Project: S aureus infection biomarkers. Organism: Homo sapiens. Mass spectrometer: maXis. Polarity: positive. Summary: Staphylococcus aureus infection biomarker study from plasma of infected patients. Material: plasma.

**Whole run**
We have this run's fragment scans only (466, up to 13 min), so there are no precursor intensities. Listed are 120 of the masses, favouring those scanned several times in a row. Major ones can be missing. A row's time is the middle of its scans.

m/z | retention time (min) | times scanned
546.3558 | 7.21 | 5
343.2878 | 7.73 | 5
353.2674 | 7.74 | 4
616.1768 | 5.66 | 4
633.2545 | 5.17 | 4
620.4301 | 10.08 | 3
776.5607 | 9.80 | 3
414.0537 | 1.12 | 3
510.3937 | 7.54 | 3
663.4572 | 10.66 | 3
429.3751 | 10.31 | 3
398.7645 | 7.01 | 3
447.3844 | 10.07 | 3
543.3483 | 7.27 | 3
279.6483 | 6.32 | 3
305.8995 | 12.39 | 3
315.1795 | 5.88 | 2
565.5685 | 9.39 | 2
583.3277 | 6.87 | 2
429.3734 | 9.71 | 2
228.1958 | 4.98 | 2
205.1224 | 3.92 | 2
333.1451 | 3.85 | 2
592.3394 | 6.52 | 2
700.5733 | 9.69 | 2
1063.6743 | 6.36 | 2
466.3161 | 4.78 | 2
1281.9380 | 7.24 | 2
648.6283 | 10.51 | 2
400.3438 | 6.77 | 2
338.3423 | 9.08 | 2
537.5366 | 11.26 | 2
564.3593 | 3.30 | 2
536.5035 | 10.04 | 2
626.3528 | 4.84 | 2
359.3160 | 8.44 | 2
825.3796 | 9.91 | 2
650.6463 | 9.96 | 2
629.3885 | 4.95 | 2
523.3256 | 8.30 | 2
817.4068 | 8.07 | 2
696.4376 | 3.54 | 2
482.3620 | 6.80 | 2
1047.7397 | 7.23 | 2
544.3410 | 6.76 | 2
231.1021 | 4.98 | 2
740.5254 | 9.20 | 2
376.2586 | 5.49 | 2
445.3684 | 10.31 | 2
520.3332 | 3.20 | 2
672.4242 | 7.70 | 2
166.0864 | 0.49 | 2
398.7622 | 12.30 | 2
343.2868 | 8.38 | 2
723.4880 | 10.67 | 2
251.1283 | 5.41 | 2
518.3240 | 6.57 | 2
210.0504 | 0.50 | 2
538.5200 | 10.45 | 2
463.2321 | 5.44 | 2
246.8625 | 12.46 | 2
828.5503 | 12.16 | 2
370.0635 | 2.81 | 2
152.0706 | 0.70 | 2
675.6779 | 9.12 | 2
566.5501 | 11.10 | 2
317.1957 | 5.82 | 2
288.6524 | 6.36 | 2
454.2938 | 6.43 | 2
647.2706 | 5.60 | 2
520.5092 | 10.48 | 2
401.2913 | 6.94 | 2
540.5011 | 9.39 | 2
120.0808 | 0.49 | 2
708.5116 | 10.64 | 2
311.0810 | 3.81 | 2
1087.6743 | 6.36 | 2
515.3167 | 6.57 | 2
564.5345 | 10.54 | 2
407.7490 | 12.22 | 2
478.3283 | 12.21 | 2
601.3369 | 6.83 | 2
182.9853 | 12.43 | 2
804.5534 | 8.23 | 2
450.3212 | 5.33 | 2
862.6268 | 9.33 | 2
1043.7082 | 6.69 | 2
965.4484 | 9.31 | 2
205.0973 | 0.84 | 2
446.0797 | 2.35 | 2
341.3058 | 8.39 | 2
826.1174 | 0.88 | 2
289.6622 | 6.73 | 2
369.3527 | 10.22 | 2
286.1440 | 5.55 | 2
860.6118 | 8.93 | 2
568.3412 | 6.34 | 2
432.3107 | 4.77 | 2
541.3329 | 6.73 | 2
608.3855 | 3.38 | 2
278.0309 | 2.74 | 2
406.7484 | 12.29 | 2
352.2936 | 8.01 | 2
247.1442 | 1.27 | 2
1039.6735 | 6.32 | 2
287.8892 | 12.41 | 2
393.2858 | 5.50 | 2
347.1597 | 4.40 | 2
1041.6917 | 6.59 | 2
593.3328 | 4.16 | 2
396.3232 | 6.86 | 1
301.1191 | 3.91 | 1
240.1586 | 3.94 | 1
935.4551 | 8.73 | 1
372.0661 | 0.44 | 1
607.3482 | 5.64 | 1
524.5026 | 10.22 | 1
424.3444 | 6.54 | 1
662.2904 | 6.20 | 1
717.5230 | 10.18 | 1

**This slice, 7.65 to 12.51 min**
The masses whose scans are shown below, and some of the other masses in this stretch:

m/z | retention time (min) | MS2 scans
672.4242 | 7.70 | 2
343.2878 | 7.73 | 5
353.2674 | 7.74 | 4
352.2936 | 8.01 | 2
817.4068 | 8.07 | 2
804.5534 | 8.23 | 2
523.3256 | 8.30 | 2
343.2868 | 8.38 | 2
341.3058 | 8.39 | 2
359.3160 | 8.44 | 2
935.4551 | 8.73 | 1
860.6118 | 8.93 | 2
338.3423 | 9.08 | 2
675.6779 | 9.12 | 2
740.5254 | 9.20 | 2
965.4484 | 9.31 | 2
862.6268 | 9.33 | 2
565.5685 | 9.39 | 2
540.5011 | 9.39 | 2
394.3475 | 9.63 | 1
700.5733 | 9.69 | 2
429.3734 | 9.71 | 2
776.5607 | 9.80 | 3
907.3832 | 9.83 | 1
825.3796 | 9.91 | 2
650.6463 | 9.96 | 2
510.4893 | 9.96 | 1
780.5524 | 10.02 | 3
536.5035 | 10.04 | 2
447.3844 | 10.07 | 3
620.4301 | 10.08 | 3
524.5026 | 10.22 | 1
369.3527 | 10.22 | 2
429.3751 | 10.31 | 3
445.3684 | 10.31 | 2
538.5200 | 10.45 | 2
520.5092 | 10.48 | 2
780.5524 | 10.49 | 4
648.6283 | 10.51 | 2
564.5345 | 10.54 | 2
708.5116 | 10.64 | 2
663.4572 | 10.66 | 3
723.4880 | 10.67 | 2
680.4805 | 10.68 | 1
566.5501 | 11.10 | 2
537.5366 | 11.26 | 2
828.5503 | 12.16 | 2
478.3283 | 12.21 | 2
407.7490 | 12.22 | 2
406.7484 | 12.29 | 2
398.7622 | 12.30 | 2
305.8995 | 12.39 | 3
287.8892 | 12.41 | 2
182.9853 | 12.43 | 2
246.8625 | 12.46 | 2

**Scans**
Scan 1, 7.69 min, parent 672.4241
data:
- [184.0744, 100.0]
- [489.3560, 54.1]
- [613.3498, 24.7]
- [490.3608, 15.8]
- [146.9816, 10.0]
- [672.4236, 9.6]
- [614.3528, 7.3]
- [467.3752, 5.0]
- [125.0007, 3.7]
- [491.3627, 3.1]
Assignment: The ion is C33H64NNaO9P+. Estimated probability 0.99. Likely class: Glycerophospholipids.
Peak assignments: 672.4236 = precursor; 613.3498 = C30H55NaO9P+; 467.3752 = C28H51O5+; 146.9816 = C2H5NaO4P+

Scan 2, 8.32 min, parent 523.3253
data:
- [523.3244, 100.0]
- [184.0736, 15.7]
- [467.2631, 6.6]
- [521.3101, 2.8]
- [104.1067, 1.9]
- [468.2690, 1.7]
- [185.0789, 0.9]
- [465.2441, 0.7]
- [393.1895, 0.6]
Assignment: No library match. Formula: undetermined. Losses from the precursor: C4H8 to 467.2631. Fragments with one fitting formula: 104.1067 C5H14NO+.

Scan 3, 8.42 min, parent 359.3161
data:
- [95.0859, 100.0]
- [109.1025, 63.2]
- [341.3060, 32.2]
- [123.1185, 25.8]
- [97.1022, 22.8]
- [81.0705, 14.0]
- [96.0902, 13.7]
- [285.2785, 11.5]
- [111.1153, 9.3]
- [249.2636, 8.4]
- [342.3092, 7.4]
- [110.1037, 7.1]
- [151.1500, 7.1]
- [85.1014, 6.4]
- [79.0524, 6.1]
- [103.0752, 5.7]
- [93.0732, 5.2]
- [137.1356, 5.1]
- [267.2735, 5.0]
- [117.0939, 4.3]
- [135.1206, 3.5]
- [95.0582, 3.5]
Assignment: Probably MG 18:0, C21H42O4, as [M+H]+. Estimated probability 0.88.
Peak assignments: 341.3060 = C21H41O3+; 285.2785 = C18H37O2+; 109.1025 = C8H13+; 103.0752 = C5H11O2+; 97.1022 = C7H13+; 95.0859 = C7H11+; 85.1014 = C6H13+; 81.0705 = C6H9+

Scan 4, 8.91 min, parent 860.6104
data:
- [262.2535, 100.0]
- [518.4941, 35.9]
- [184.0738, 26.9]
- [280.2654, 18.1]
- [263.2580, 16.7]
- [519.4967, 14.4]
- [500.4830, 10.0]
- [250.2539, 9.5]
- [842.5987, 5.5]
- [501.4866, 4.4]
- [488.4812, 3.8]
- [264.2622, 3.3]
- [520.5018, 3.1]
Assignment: A weak lead: Hex2Cer 34:2;O2, C46H85NO13, [M+H]+. Estimated probability 0.76.
Peak assignments: 842.5987 = C46H84NO12+; 518.4941 = C34H64NO2+; 500.4830 = C34H62NO+; 280.2654 = C18H34NO+; 262.2535 = C18H32N+; 250.2539 = C17H32N+

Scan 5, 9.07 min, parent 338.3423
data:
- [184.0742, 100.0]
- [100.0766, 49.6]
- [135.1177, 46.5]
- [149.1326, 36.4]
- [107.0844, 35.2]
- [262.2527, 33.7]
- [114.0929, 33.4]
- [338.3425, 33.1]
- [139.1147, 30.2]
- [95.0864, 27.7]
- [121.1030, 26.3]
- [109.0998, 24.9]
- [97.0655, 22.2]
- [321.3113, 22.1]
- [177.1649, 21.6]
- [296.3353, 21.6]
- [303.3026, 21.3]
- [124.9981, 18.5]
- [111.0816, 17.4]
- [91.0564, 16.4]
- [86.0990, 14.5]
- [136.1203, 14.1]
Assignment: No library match. Formula: undetermined. Fragments with one fitting formula: 135.1177 C10H15+, 111.0816 C7H11O+, 100.0766 C5H10NO+, 97.0655 C6H9O+, 95.0864 C7H11+.

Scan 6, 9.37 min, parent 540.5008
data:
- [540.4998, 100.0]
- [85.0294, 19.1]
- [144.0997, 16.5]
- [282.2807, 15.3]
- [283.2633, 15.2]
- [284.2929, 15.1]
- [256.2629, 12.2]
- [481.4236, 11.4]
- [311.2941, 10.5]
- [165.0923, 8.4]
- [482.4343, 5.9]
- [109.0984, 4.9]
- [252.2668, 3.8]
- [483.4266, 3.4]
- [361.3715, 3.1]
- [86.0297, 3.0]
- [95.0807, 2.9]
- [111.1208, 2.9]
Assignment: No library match. Formula: undetermined. Fragments with one fitting formula: 165.0923 C10H13O2+, 85.0294 C4H5O2+.

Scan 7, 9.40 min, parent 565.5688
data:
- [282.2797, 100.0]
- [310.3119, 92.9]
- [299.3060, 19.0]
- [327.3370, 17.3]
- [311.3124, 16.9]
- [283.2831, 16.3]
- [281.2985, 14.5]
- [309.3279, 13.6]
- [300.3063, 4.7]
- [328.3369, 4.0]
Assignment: Likely N-[2-(hexadecanoylamino)ethyl]octadecanamide, CCCCCCCCCCCCCCCCCC(=O)NCCNC(=O)CCCCCCCCCCCCCCC or a close isomer (C36H72N2O2, [M+H]+). Estimated probability 0.73.
Peak assignments: 327.3370 = C20H43N2O+; 310.3119 = C20H40NO+; 309.3279 = C20H41N2+; 299.3060 = C18H39N2O+; 282.2797 = C18H36NO+

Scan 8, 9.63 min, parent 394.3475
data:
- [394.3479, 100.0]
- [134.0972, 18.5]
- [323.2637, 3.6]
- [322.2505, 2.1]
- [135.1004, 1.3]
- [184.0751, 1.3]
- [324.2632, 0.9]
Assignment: Likely DODPA, CC(C)(C)CC(C)(C)c1ccc(Nc2ccc(C(C)(C)CC(C)(C)C)cc2)cc1 (C28H43N, [M+H]+). Estimated probability 0.71. Likely class: Benzene and substituted derivatives.
Possible structures for C28H43N [M+H]+ (probability): DODPA, CC(C)(C)CC(C)(C)c1ccc(Nc2ccc(C(C)(C)CC(C)(C)C)cc2)cc1: 0.71; CCCCCC(C)(C)c1ccc(Nc2ccc(C(C)(C)CCCCC)cc2)cc1: 0.12; CCC(C)(C)C(C)(C)c1ccc(Nc2ccc(C(C)(C)C(C)(C)CC)cc2)cc1: 0.04; none of these: 0.13
Peak assignments: 394.3479 = precursor; 323.2637 = C23H33N+•; 134.0972 = C9H12N+

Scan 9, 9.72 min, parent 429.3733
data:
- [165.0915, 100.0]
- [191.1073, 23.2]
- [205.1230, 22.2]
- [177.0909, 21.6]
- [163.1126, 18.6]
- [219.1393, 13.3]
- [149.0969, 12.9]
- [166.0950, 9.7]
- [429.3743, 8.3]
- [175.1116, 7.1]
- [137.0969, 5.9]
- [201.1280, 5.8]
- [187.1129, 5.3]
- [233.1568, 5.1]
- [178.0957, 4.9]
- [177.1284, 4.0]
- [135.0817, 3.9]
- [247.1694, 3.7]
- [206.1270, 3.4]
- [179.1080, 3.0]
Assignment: C29H49O2+; most likely C29H48O2 as [M+H]+. No structure assigned. Estimated probability 0.72. Likely class: Prenol lipids.
Peak assignments: 429.3743 = precursor; 219.1393 = C14H19O2+; 205.1230 = C13H17O2+; 201.1280 = C14H17O+; 191.1073 = C12H15O2+; 187.1129 = C13H15O+; 177.1284 = C12H17O+; 177.0909 = C11H13O2+; 175.1116 = C12H15O+; 165.0915 = C10H13O2+; 163.1126 = C11H15O+; 149.0969 = C10H13O+; 137.0969 = C9H13O+

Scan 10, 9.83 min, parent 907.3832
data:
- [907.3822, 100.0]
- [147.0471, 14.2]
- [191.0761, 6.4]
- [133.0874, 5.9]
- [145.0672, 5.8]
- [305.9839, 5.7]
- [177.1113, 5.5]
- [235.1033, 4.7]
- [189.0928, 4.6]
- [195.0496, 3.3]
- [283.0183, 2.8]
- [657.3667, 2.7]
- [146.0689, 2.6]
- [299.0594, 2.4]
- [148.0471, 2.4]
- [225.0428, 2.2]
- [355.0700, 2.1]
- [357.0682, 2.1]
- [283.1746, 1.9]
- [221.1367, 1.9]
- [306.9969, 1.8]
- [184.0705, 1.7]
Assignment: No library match. Formula: undetermined.

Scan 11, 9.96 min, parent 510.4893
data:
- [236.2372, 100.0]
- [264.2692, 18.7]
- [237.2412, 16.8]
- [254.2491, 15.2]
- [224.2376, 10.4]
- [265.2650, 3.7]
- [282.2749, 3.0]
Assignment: Probably Cer 32:1;O2, C32H63NO3, as [M+H]+. Estimated probability 0.84.
Peak assignments: 264.2692 = C18H34N+; 254.2491 = C16H32NO+; 236.2372 = C16H30N+; 224.2376 = C15H30N+

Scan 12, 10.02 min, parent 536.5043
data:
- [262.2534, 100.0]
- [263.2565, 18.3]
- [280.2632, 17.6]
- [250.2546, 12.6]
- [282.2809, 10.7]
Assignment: A weak lead: Cer 34:2;O2, C34H65NO3, [M+H]+. Estimated probability 0.54.
Peak assignments: 282.2809 = C18H36NO+; 280.2632 = C18H34NO+; 262.2534 = C18H32N+; 250.2546 = C17H32N+

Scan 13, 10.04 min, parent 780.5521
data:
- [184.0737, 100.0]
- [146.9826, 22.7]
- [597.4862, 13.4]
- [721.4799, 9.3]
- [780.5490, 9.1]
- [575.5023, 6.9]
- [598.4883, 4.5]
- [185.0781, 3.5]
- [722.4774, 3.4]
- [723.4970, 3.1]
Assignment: Best ion formula, uncertain: C42H80NNaO8P+. Estimated probability 0.62. Likely class: Glycerophospholipids.
Peak assignments: 780.5490 = precursor; 721.4799 = C39H71NaO8P+; 146.9826 = C2H5NaO4P+

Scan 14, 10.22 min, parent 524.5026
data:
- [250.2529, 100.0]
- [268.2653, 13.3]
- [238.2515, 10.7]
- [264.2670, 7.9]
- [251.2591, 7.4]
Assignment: C33H66NO3+; most likely C33H65NO3 as [M+H]+. No structure assigned. Estimated probability 0.98. Likely class: Sphingolipids.
Peak assignments: 268.2653 = C17H34NO+; 250.2529 = C17H32N+

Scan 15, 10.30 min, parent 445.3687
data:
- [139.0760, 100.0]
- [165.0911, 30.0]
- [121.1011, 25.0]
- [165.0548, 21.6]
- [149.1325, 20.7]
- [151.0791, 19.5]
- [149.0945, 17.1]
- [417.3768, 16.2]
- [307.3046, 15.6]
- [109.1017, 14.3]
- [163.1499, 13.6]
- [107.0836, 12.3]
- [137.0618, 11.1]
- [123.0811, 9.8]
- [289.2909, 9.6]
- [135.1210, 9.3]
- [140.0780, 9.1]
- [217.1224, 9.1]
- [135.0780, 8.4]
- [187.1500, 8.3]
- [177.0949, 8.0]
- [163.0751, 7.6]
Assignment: The ion is C29H49O3+. This scan alone may not settle the call. Estimated probability 0.97.
Peak assignments: 289.2909 = C21H37+; 217.1224 = C14H17O2+; 165.0911 = C10H13O2+; 165.0548 = C9H9O3+; 163.0751 = C10H11O2+; 149.1325 = C11H17+; 139.0760 = C8H11O2+; 123.0811 = C8H11O+; 121.1011 = C9H13+; 109.1017 = C8H13+

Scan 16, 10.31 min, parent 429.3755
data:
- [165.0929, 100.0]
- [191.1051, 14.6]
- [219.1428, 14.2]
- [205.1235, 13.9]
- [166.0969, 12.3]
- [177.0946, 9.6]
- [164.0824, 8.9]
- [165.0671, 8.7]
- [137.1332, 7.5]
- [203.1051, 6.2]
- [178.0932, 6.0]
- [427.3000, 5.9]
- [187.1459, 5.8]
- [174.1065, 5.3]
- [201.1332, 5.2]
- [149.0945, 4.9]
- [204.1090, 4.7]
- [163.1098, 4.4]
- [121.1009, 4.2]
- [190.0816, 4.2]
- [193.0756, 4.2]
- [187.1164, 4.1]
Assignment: The ion is C29H49O2+. This scan alone may not settle the call. Much of the strong signal is not assigned to this ion.

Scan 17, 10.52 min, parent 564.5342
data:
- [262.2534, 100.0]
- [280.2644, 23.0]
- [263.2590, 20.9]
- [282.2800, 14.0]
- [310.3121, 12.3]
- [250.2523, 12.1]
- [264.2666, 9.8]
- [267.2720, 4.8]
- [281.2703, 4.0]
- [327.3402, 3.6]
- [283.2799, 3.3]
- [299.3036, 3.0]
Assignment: A weak lead: Cer 36:2;O2, C36H69NO3, [M+H]+. Estimated probability 0.68.
Peak assignments: 310.3121 = C20H40NO+; 282.2800 = C18H36NO+; 280.2644 = C18H34NO+; 262.2534 = C18H32N+; 250.2523 = C17H32N+

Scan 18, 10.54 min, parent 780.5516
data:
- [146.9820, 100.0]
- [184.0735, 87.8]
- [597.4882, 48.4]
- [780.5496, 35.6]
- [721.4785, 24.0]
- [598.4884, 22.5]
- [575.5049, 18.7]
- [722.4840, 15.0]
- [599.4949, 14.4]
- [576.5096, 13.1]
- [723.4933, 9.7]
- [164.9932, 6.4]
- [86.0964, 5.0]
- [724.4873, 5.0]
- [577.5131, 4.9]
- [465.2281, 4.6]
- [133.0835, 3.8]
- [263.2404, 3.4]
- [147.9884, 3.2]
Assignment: C42H80NNaO8P+; most likely C42H80NO8P as [M+Na]+. No structure assigned. Estimated probability 0.73. Likely class: Glycerophospholipids.
Peak assignments: 723.4933 = C39H73NaO8P+; 722.4840 = C39H72NaO8P+•; 721.4785 = C39H71NaO8P+; 164.9932 = C2H7NaO5P+; 146.9820 = C2H5NaO4P+; 86.0964 = C5H12N+

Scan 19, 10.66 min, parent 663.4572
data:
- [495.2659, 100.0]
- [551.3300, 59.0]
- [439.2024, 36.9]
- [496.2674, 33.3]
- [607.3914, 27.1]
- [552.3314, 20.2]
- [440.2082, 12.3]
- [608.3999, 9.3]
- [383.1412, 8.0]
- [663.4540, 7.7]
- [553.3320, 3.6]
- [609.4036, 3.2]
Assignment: Neutral formula C42H63O4P ([M+H]+); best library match Tris(2,4-di-tert-butylphenyl)phosphate, SMILES CC(C)(C)c1ccc(OP(=O)(Oc2ccc(C(C)(C)C)cc2C(C)(C)C)Oc2ccc(C(C)(C)C)cc2C(C)(C)C)c(C(C)(C)C)c1. Stereochemistry is not determined. Class: Organic acids and derivatives > Organic phosphoric acids and derivatives.
Peak assignments: 663.4540 = precursor; 607.3914 = C38H56O4P+; 551.3300 = C34H48O4P+; 495.2659 = C30H40O4P+; 439.2024 = C26H32O4P+; 383.1412 = C22H24O4P+

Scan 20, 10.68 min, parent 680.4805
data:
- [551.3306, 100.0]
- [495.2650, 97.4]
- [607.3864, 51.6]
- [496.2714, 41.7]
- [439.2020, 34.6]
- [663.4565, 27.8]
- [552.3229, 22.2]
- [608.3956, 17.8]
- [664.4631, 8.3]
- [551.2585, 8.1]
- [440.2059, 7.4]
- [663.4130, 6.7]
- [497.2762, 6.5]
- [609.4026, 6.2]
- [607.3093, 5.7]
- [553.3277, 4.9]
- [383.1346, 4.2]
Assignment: Appears at about the same time as scan 19, and the two masses fit one molecule, C42H63O4P, as [M+H]+ there and [M+NH4]+ here. The ion is then C42H67NO4P+.
Peak assignments: 663.4565 = C42H64O4P+; 552.3229 = C33H47NO4P+; 551.3306 = C34H48O4P+; 495.2650 = C30H40O4P+; 439.2020 = C26H32O4P+

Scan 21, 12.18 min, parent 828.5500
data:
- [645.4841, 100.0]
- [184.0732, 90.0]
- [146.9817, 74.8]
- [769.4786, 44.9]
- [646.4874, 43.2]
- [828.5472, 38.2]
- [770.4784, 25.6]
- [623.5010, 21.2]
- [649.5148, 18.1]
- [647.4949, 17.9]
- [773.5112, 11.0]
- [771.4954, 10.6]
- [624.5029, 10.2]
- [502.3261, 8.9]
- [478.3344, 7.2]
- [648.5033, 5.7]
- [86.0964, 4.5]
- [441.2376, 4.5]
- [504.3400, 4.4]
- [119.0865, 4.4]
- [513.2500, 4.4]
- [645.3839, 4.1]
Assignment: The ion is C46H80NNaO8P+. Estimated probability 0.98. Likely class: Glycerophospholipids.
Peak assignments: 828.5472 = precursor; 771.4954 = C43H73NaO8P+; 770.4784 = C42H70NNaO8P+; 769.4786 = C43H71NaO8P+; 648.5033 = C42H66NO4+; 502.3261 = C24H50NNaO6P+; 478.3344 = C31H44NO3+; 146.9817 = C2H5NaO4P+; 119.0865 = C9H11+; 86.0964 = C5H12N+

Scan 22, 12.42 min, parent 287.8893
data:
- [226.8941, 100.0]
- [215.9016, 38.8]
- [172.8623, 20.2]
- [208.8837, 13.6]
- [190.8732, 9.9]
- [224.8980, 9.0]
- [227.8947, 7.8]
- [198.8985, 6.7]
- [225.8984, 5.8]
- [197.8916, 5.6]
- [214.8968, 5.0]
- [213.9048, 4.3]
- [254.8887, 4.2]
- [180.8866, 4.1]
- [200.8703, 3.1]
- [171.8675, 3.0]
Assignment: Reads as inorganic or metal-containing ion. Estimated probability 0.80.

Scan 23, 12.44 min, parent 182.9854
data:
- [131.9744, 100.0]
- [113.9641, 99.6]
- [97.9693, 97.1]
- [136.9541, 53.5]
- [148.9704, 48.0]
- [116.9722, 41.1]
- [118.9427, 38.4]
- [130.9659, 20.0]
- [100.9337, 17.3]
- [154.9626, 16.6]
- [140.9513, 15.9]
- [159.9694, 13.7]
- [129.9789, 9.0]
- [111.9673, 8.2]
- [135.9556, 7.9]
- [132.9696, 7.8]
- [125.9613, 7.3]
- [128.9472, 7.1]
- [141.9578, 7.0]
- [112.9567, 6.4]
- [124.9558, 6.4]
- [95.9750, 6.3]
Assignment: Reads as inorganic or metal-containing ion. Estimated probability 0.80.

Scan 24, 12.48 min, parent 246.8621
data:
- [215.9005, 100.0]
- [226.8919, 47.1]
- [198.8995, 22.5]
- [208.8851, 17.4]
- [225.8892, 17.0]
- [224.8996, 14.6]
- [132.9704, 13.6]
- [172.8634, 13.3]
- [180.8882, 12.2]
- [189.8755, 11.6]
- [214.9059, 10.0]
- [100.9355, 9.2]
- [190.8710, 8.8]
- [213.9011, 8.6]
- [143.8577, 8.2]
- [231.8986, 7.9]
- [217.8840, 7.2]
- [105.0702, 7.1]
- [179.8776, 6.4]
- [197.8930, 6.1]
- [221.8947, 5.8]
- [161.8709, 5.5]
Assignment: Reads as inorganic or metal-containing ion. This scan alone may not settle the call. Estimated probability 0.78.

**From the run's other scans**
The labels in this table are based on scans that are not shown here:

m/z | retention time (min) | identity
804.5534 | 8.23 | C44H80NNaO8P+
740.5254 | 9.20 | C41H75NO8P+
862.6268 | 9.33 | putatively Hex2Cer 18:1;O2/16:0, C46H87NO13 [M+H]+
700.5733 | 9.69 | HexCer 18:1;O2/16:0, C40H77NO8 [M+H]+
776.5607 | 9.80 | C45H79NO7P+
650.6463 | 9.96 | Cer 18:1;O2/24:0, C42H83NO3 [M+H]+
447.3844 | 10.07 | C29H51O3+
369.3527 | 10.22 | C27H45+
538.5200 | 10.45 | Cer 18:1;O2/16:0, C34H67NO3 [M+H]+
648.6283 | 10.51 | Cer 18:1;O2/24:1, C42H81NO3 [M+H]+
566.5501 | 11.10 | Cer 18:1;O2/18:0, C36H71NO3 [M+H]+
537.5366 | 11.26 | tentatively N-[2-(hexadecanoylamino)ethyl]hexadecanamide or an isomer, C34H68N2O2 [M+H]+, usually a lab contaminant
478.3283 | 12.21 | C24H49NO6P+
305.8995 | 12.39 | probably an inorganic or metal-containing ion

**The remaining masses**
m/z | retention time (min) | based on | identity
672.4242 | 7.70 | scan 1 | C33H64NNaO9P+
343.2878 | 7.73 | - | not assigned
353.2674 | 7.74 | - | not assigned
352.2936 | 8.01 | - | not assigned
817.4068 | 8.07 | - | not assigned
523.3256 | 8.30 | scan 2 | not assigned
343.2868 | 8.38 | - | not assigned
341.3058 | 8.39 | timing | probably [M+H-H2O]+ of the molecule that gives 359.3160 (likely MG 18:0)
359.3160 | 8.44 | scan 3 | likely MG 18:0, C21H42O4 [M+H]+
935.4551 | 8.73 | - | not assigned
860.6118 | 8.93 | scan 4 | tentatively Hex2Cer 34:2;O2, C46H85NO13 [M+H]+
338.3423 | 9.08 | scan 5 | not assigned
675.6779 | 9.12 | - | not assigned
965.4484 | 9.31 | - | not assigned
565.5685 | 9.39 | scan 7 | likely N-[2-(hexadecanoylamino)ethyl]octadecanamide or an isomer, C36H72N2O2 [M+H]+, usually a lab contaminant
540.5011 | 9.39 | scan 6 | not assigned
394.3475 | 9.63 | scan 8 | likely DODPA, C28H43N [M+H]+, usually a lab contaminant
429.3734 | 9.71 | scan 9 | probably C29H48O2 [M+H]+
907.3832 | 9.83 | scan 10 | not assigned
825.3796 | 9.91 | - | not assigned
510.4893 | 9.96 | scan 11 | likely Cer 32:1;O2, C32H63NO3 [M+H]+
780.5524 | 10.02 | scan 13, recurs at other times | tentatively C42H80NNaO8P+ (perhaps background, or a peak's tail)
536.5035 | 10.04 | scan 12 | tentatively Cer 34:2;O2, C34H65NO3 [M+H]+
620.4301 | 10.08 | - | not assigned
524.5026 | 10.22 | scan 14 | probably C33H65NO3 [M+H]+
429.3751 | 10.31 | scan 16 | probably C29H49O2+ (the spectrum may be mixed)
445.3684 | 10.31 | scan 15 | probably C29H49O3+
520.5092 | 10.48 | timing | probably [M+H-H2O]+ of the molecule that gives 538.5200 (Cer 18:1;O2/16:0)
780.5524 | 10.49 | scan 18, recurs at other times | probably C42H80NO8P [M+Na]+ (perhaps background, or a peak's tail)
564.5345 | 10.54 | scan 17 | tentatively Cer 36:2;O2, C36H69NO3 [M+H]+
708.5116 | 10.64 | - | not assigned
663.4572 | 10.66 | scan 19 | putatively Tris(2,4-di-tert-butylphenyl)phosphate, C42H63O4P [M+H]+, usually a lab contaminant
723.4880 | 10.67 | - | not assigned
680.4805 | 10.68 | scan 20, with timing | probably [M+NH4]+ of the molecule that gives 663.4572 (putatively Tris(2,4-di-tert-butylphenyl)phosphate), usually a lab contaminant
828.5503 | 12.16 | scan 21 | C46H80NNaO8P+
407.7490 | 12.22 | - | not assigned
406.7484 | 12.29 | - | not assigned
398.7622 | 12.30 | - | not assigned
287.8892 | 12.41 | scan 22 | probably an inorganic or metal-containing ion
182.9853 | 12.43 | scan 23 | probably an inorganic or metal-containing ion
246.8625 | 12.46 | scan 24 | probably an inorganic or metal-containing ion

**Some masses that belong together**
- At 8.44 min, 2 masses probably come from one molecule, likely MG 18:0 (C21H42O4): 359.3160 [M+H]+ and 341.3058 [M+H-H2O]+.
- At 10.45 min, 2 masses probably come from one molecule, Cer 18:1;O2/16:0 (C34H67NO3): 538.5200 [M+H]+ and 520.5092 [M+H-H2O]+.
- At 10.66 min, 2 masses probably come from one molecule, putatively Tris(2,4-di-tert-butylphenyl)phosphate (C42H63O4P), usually a lab contaminant: 663.4572 [M+H]+ and 680.4805 [M+NH4]+.